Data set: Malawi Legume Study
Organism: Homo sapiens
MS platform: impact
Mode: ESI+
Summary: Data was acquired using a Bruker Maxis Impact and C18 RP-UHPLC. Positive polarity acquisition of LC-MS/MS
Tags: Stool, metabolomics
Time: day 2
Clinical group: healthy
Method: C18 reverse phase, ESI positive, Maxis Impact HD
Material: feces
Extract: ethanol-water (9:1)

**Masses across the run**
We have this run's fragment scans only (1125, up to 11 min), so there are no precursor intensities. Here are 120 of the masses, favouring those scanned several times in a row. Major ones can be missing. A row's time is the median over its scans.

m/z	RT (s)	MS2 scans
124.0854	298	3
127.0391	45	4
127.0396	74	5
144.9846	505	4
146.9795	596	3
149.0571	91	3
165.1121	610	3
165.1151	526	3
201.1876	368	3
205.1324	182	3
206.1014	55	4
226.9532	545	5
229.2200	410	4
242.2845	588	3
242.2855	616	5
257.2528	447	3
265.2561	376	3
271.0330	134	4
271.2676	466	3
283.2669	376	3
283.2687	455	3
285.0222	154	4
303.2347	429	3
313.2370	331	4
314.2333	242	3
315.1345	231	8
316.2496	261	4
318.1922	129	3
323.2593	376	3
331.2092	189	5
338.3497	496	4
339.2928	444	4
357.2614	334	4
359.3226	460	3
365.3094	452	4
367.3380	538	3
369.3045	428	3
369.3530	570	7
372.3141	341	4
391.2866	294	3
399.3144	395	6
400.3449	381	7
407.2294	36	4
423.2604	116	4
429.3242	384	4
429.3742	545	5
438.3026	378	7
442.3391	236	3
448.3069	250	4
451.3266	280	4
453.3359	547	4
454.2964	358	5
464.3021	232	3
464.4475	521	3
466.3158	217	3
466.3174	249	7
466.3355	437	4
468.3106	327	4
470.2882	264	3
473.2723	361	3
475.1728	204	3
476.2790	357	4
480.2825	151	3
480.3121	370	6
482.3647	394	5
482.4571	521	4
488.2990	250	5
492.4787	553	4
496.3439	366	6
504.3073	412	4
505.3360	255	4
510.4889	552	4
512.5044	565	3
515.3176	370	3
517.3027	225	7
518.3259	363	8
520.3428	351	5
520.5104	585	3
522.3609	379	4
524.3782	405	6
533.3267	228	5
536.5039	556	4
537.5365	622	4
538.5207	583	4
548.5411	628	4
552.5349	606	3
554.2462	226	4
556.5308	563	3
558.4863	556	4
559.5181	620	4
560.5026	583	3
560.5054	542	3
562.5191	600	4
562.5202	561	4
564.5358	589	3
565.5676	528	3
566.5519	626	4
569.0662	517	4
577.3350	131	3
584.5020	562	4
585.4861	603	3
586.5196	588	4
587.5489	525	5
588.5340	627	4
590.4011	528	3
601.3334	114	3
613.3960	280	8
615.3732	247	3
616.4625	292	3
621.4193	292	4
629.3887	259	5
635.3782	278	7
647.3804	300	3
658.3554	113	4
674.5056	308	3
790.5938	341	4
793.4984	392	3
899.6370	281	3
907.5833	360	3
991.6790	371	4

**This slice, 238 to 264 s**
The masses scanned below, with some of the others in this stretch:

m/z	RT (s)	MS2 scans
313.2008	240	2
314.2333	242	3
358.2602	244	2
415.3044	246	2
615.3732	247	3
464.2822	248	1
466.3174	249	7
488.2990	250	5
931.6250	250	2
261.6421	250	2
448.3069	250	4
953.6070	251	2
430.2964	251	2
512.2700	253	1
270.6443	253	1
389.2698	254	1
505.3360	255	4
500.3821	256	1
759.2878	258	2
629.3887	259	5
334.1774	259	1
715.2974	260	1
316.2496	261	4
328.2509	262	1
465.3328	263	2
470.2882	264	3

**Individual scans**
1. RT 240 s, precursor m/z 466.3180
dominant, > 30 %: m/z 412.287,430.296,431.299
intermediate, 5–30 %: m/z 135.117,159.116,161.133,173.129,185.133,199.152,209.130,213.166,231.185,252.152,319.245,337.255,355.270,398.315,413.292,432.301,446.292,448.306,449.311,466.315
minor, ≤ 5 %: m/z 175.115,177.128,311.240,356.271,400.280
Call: Tentatively glycohyocholic acid, CC(CCC(=O)NCC(=O)O)C1CCC2C3C(O)C(O)C4CC(O)CCC4(C)C3CCC12C or a related isomer (C26H43NO6, [M+H]+). (p = 0.56). Class: Steroids and steroid derivatives.
Fragment ions: 135.117 = C10H15+; 159.116 = C12H15+; 161.133 = C12H17+; 177.128 = C12H17O+; 185.133 = C14H17+; 337.255 = C24H33O+; 412.287 = C26H38NO3+; 430.296 = C26H40NO4+; 448.306 = C26H42NO5+; 466.315 = C26H44NO6+ precursor

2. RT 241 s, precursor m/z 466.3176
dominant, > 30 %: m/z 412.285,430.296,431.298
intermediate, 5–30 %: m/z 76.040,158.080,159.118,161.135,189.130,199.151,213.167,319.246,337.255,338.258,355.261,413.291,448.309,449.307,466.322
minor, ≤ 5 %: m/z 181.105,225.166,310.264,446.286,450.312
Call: Tentatively glycohyocholic acid, CC(CCC(=O)NCC(=O)O)C1CCC2C3C(O)C(O)C4CC(O)CCC4(C)C3CCC12C or a related isomer (C26H43NO6, [M+H]+). (p = 0.57). Class: Steroids and steroid derivatives.
Fragment ions: 76.040 = C2H6NO2+; 158.080 = C7H12NO3+; 159.118 = C12H15+; 225.166 = C17H21+; 319.246 = C17H35O5+; 337.255 = C24H33O+; 355.261 = C24H35O2+; 412.285 = C26H38NO3+; 430.296 = C26H40NO4+; 448.309 = C26H42NO5+; 466.322 = C26H44NO6+ precursor

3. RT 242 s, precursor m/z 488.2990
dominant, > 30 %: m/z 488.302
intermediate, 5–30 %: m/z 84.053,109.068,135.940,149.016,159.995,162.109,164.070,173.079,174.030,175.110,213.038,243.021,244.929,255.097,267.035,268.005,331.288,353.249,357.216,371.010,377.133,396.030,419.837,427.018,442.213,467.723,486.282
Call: Elutes with scan 1, and the two masses fit one molecule, C26H43NO6, as [M+H]+ there and [M+Na]+ here. So this ion is probably C26H43NNaO6+.

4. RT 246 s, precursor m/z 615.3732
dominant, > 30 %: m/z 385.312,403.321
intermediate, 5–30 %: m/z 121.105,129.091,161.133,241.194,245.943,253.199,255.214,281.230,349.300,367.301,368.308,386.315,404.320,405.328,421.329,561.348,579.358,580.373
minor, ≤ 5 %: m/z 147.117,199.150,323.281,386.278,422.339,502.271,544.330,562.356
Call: Ion C32H55O11+, likely [M+H]+ of C32H54O11; structure open. (p = 0.78). Class: Steroids and steroid derivatives.
Fragment ions: 129.091 = C7H13O2+; 147.117 = C11H15+; 161.133 = C12H17+; 199.150 = C15H19+; 241.194 = C18H25+; 385.312 = C26H41O2+; 403.321 = C26H43O3+; 421.329 = C26H45O4+; 579.358 = C32H51O9+

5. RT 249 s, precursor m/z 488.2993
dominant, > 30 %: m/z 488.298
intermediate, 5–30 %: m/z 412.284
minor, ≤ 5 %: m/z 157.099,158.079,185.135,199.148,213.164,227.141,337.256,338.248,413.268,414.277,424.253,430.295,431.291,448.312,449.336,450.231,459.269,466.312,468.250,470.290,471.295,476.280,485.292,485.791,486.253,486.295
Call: Comes out with scan 1, and the two masses fit one molecule, C26H43NO6, as [M+H]+ there and [M+Na]+ here. Without that clue: [M+Na]+ of C26H43NO6; probably glycocholic acid, CC(CCC(=O)NCC(=O)O)C1CCC2C3C(O)CC4CC(O)CCC4(C)C3CC(O)C12C or a near isomer. (p = 0.76). Class: Steroids and steroid derivatives.
Fragment ions: 158.079 = C5H13NNaO3+; 199.148 = C15H19+; 213.164 = C16H21+; 227.141 = C14H20NaO+; 459.269 = C25H40NaO6+; 470.290 = C26H41NNaO5+; 488.298 = C26H43NNaO6+ precursor

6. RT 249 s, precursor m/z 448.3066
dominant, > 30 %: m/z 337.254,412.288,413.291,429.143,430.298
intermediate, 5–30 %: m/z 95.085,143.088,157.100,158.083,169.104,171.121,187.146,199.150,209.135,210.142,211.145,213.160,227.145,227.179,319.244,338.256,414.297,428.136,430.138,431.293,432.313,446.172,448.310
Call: Elutes with scan 5, and the two masses fit one molecule, C26H43NO6, as [M+Na]+ there and [M+H-H2O]+ here. Tentatively glycocholic acid, CC(CCC(=O)NCC(=O)O)C1CCC2C3C(O)CC4CC(O)CCC4(C)C3CC(O)C12C or a related isomer (C26H43NO6, [M+H-H2O]+). (p = 0.52). Class: Steroids and steroid derivatives. This scan alone may not settle the call.
Fragment ions: 95.085 = C7H11+; 157.100 = C12H13+; 227.179 = C17H23+; 319.244 = C24H31+; 337.254 = C24H33O+; 412.288 = C26H38NO3+; 430.298 = C26H40NO4+; 448.310 = C26H42NO5+ precursor

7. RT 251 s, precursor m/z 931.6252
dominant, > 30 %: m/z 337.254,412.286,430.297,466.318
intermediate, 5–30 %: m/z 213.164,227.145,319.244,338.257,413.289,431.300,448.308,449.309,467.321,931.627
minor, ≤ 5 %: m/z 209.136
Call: Elutes with scan 5, and the two masses fit one molecule, C26H43NO6, as [M+Na]+ there and [2M+H]+ here. The ion is then C52H87N2O12+.
Fragment ions: 213.164 = C16H21+; 319.244 = C24H31+; 337.254 = C24H33O+; 412.286 = C26H38NO3+; 430.297 = C26H40NO4+; 448.308 = C26H42NO5+; 466.318 = C26H44NO6+; 931.627 = C52H87N2O12+ precursor

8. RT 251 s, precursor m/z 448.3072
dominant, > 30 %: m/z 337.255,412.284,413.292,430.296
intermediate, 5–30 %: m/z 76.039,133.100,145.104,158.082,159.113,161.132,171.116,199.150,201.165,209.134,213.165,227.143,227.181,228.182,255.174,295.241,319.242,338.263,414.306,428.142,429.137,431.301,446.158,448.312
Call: Appears at about the same time as scan 5, and together they fit one molecule, C26H43NO6, as [M+Na]+ there and [M+H-H2O]+ here. The ion is then C26H42NO5+.
Fragment ions: 76.039 = C2H6NO2+; 133.100 = C10H13+; 158.082 = C7H12NO3+; 161.132 = C12H17+; 171.116 = C13H15+; 201.165 = C15H21+; 209.134 = C16H17+; 213.165 = C16H21+; 227.143 = C16H19O+; 227.181 = C17H23+; 255.174 = C18H23O+; 295.241 = C22H31+; 319.242 = C24H31+; 337.255 = C24H33O+; 412.284 = C26H38NO3+; 430.296 = C26H40NO4+

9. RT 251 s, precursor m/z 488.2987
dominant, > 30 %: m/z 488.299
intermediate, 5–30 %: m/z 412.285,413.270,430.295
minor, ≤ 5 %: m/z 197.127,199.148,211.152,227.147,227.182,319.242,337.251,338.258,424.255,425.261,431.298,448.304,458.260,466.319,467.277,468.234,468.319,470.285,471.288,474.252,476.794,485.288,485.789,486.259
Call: Comes out with scan 1, and the two masses fit one molecule, C26H43NO6, as [M+H]+ there and [M+Na]+ here. Going by this scan only: Tentatively glycocholic acid, CC(CCC(=O)NCC(=O)O)C1CCC2C3C(O)CC4CC(O)CCC4(C)C3CC(O)C12C or a related isomer (C26H43NO6, [M+Na]+). (p = 0.61).
Fragment ions: 199.148 = C15H19+; 413.270 = C26H37O4+; 470.285 = C26H41NNaO5+; 488.299 = C26H43NNaO6+ precursor

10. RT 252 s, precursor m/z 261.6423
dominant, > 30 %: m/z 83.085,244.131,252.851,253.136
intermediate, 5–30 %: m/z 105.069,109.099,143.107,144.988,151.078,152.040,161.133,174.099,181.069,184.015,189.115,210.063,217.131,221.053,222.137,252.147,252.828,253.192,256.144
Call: No confident formula. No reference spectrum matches.

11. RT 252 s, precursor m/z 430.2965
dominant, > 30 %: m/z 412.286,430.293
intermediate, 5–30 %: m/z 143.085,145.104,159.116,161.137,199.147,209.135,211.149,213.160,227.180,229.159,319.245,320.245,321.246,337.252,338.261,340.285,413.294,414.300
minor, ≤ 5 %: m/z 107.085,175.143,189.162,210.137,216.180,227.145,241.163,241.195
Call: Comes out with scan 5, and the two masses fit one molecule, C26H43NO6, as [M+Na]+ there and [M+H-2H2O]+ here. [M+H-2H2O]+ of C26H43NO6, probably glycocholic acid, CC(CCC(=O)NCC(=O)O)C1CCC2C3C(O)CC4CC(O)CCC4(C)C3CC(O)C12C. (p = 0.72). Class: Steroids and steroid derivatives.
Structure candidates for C26H43NO6 [M+H-2H2O]+, most likely first: glycocholic acid, CC(CCC(=O)NCC(=O)O)C1CCC2C3C(O)CC4CC(O)CCC4(C)C3CC(O)C12C 0.72; CC(CCC(=O)NCC(=O)O)C1CCC2C3(O)CCC4CC(O)CCC4(C)C3CC(O)C12C 0.03; other 0.25
Fragment ions: 107.085 = C8H11+; 143.085 = C11H11+; 199.147 = C15H19+; 211.149 = C16H19+; 227.180 = C17H23+; 229.159 = C16H21O+; 241.195 = C18H25+; 337.252 = C24H33O+; 412.286 = C26H38NO3+; 430.293 = C26H40NO4+ precursor

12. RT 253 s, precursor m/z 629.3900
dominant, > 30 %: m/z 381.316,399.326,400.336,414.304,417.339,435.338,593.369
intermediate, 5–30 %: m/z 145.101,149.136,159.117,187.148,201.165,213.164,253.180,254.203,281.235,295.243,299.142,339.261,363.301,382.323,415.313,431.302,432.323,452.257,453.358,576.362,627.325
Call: Ion formula probably C33H57O11+. (p = 0.80). Class: Steroids and steroid derivatives.
Fragment ions: 145.101 = C11H13+; 159.117 = C12H15+; 187.148 = C14H19+; 201.165 = C15H21+; 213.164 = C16H21+; 253.180 = C15H25O3+; 295.243 = C22H31+; 299.142 = C22H19O+; 399.326 = C27H43O2+; 417.339 = C27H45O3+; 431.302 = C23H43O7+; 453.358 = C27H49O5+; 593.369 = C33H53O9+

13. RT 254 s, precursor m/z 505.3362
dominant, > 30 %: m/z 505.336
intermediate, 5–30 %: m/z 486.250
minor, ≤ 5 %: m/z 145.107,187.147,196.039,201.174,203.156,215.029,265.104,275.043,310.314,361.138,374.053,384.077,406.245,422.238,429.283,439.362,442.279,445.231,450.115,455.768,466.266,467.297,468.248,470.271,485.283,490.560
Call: Ion formula C24H50NaO9+; adduct and structure open. This ion alone may not settle the call.

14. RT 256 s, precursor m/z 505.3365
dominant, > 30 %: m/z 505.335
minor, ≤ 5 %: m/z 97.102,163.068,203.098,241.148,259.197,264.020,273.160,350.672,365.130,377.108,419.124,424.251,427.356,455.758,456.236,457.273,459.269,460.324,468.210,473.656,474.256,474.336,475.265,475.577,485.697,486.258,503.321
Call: Ion formula probably C24H50NaO9+. This ion alone may not settle the call.

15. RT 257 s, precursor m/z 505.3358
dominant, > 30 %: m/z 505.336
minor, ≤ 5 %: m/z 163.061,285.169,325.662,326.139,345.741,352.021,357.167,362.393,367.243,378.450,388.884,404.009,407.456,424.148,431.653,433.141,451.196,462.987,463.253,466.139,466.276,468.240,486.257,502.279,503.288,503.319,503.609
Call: Ion formula probably C24H50NaO9+. This ion alone may not settle the call.

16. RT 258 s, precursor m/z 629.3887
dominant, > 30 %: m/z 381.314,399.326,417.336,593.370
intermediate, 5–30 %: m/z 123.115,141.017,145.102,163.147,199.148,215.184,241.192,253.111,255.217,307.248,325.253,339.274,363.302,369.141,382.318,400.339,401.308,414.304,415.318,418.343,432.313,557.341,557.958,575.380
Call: Ion formula probably C33H57O11+. (p = 0.80).
Structure candidates for C33H56O11 [M+H]+, most likely first: CC(CC(CC(C)(C)O)OC1OC(C(=O)O)C(O)C(O)C1O)C1CCC2C3C(O)CC4CC(O)CCC4(C)C3CC(O)C12C 0.16; other 0.84
Fragment ions: 141.017 = C6H5O4+; 145.102 = C11H13+; 163.147 = C12H19+; 199.148 = C15H19+; 307.248 = C16H35O5+; 325.253 = C23H33O+; 369.141 = C14H25O11+; 399.326 = C27H43O2+; 401.308 = C26H41O3+; 415.318 = C27H43O3+; 417.336 = C27H45O3+; 575.380 = C30H55O10+; 593.370 = C33H53O9+

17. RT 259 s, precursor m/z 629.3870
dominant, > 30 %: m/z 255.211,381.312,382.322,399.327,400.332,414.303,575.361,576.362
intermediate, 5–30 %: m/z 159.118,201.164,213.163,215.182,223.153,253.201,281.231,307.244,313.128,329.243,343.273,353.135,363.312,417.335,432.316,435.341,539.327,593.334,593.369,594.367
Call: Ion formula probably C33H57O11+. This scan alone may not settle the call. (p = 0.78).
Structure candidates for C33H56O11 [M+H]+, most likely first: CC(CC(CC(C)(C)O)OC1OC(C(=O)O)C(O)C(O)C1O)C1CCC2C3C(O)CC4CC(O)CCC4(C)C3CC(O)C12C 0.12; other 0.88
Fragment ions: 201.164 = C15H21+; 213.163 = C16H21+; 223.153 = C10H23O5+; 255.211 = C19H27+; 307.244 = C23H31+; 313.128 = C15H21O7+; 363.312 = C20H43O5+; 399.327 = C27H43O2+; 417.335 = C27H45O3+; 575.361 = C33H51O8+; 593.369 = C33H53O9+

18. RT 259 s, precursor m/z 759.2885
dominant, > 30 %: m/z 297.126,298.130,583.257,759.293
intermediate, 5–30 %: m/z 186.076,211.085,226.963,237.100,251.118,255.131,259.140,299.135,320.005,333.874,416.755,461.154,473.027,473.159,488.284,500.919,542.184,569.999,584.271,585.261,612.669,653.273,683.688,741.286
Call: Ion C39H43N4O12+, likely [M+H]+ of C39H42N4O12; structure open. This scan alone may not settle the call. (p = 0.72).
Fragment ions: 186.076 = C8H12NO4+; 211.085 = C13H11N2O+; 251.118 = C16H15N2O+; 255.131 = C7H19N4O6+; 259.140 = C10H19N4O4+; 297.126 = C22H17O+; 298.130 = C14H20NO6+; 542.184 = C31H28NO8+; 583.257 = C33H35N4O6+; 759.293 = C39H43N4O12+ precursor

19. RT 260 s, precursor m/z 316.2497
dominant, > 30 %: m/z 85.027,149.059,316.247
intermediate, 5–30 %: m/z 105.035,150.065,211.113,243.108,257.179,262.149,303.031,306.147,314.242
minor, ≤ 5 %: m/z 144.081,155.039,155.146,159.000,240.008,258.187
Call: Ion formula C17H34NO4+; adduct and structure open. (p = 0.96). Class: Fatty Acyls. This scan alone may not settle the call.
Fragment ions: 85.027 = C4H5O2+; 105.035 = C7H5O+; 144.081 = C10H10N+; 149.059 = C9H9O2+; 316.247 = C17H34NO4+ precursor

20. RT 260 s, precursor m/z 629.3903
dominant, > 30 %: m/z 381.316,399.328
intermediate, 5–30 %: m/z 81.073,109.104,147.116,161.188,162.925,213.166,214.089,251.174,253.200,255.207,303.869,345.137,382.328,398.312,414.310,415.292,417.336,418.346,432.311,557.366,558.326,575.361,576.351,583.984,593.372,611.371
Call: Ion formula probably C33H57O11+. This scan alone may not settle the call.

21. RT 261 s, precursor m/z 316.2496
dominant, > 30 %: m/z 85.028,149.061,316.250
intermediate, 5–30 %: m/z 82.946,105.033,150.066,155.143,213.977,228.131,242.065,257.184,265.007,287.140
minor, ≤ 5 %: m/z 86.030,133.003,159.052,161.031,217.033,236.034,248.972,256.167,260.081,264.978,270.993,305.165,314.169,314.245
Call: Ion formula probably C17H34NO4+. (p = 0.66).
Fragment ions: 85.028 = C4H5O2+; 105.033 = C7H5O+; 149.061 = C9H9O2+; 155.143 = C10H19O+

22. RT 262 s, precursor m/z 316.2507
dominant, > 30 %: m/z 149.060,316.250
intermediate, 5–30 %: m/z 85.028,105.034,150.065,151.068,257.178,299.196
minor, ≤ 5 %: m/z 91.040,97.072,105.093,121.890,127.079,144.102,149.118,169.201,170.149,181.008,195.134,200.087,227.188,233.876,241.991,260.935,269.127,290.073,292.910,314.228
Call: Ion formula probably C17H34NO4+. This scan alone may not settle the call. (p = 0.89).
Fragment ions: 85.028 = C4H5O2+; 91.040 = C3H7O3+; 105.034 = C7H5O+; 144.102 = C7H14NO2+; 149.060 = C9H9O2+; 149.118 = C7H17O3+; 316.250 = C17H34NO4+ precursor

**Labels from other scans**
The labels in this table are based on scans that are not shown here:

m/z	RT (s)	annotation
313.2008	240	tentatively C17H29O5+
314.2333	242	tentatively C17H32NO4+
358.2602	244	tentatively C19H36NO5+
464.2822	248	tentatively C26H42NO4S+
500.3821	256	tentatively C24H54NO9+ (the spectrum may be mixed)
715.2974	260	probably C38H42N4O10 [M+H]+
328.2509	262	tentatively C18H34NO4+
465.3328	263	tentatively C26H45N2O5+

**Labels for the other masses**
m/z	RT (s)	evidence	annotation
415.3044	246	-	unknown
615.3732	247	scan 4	probably C32H54O11 [M+H]+
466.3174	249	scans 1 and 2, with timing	tentatively glycohyocholic acid or an isomer, C26H43NO6 [M+H]+, though it may just be [M+H]+ of the molecule that gives 488.2990 (likely glycocholic acid or an isomer)
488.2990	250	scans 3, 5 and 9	likely glycocholic acid or an isomer, C26H43NO6 [M+Na]+
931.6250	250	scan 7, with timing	probably [2M+H]+ of the molecule that gives 488.2990 (likely glycocholic acid or an isomer)
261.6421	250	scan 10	unknown
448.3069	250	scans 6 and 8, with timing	probably [M+H-H2O]+ of the molecule that gives 488.2990 (likely glycocholic acid or an isomer)
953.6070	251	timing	probably [2M+Na]+ of the molecule that gives 488.2990 (likely glycocholic acid or an isomer)
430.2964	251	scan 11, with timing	probably [M+H-2H2O]+ of the molecule that gives 488.2990 (likely glycocholic acid or an isomer)
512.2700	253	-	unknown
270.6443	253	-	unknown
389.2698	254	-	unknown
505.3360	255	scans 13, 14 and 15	probably C24H50NaO9+
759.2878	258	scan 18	probably C39H42N4O12 [M+H]+
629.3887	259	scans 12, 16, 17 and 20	tentatively C33H57O11+
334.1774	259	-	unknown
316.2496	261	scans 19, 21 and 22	probably C17H34NO4+
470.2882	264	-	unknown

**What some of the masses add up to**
- At 250 s, 5 masses probably come from one molecule, likely glycocholic acid or an isomer (C26H43NO6): 488.2990 [M+Na]+, 448.3069 [M+H-H2O]+, 430.2964 [M+H-2H2O]+, 931.6250 [2M+H]+ and 953.6070 [2M+Na]+.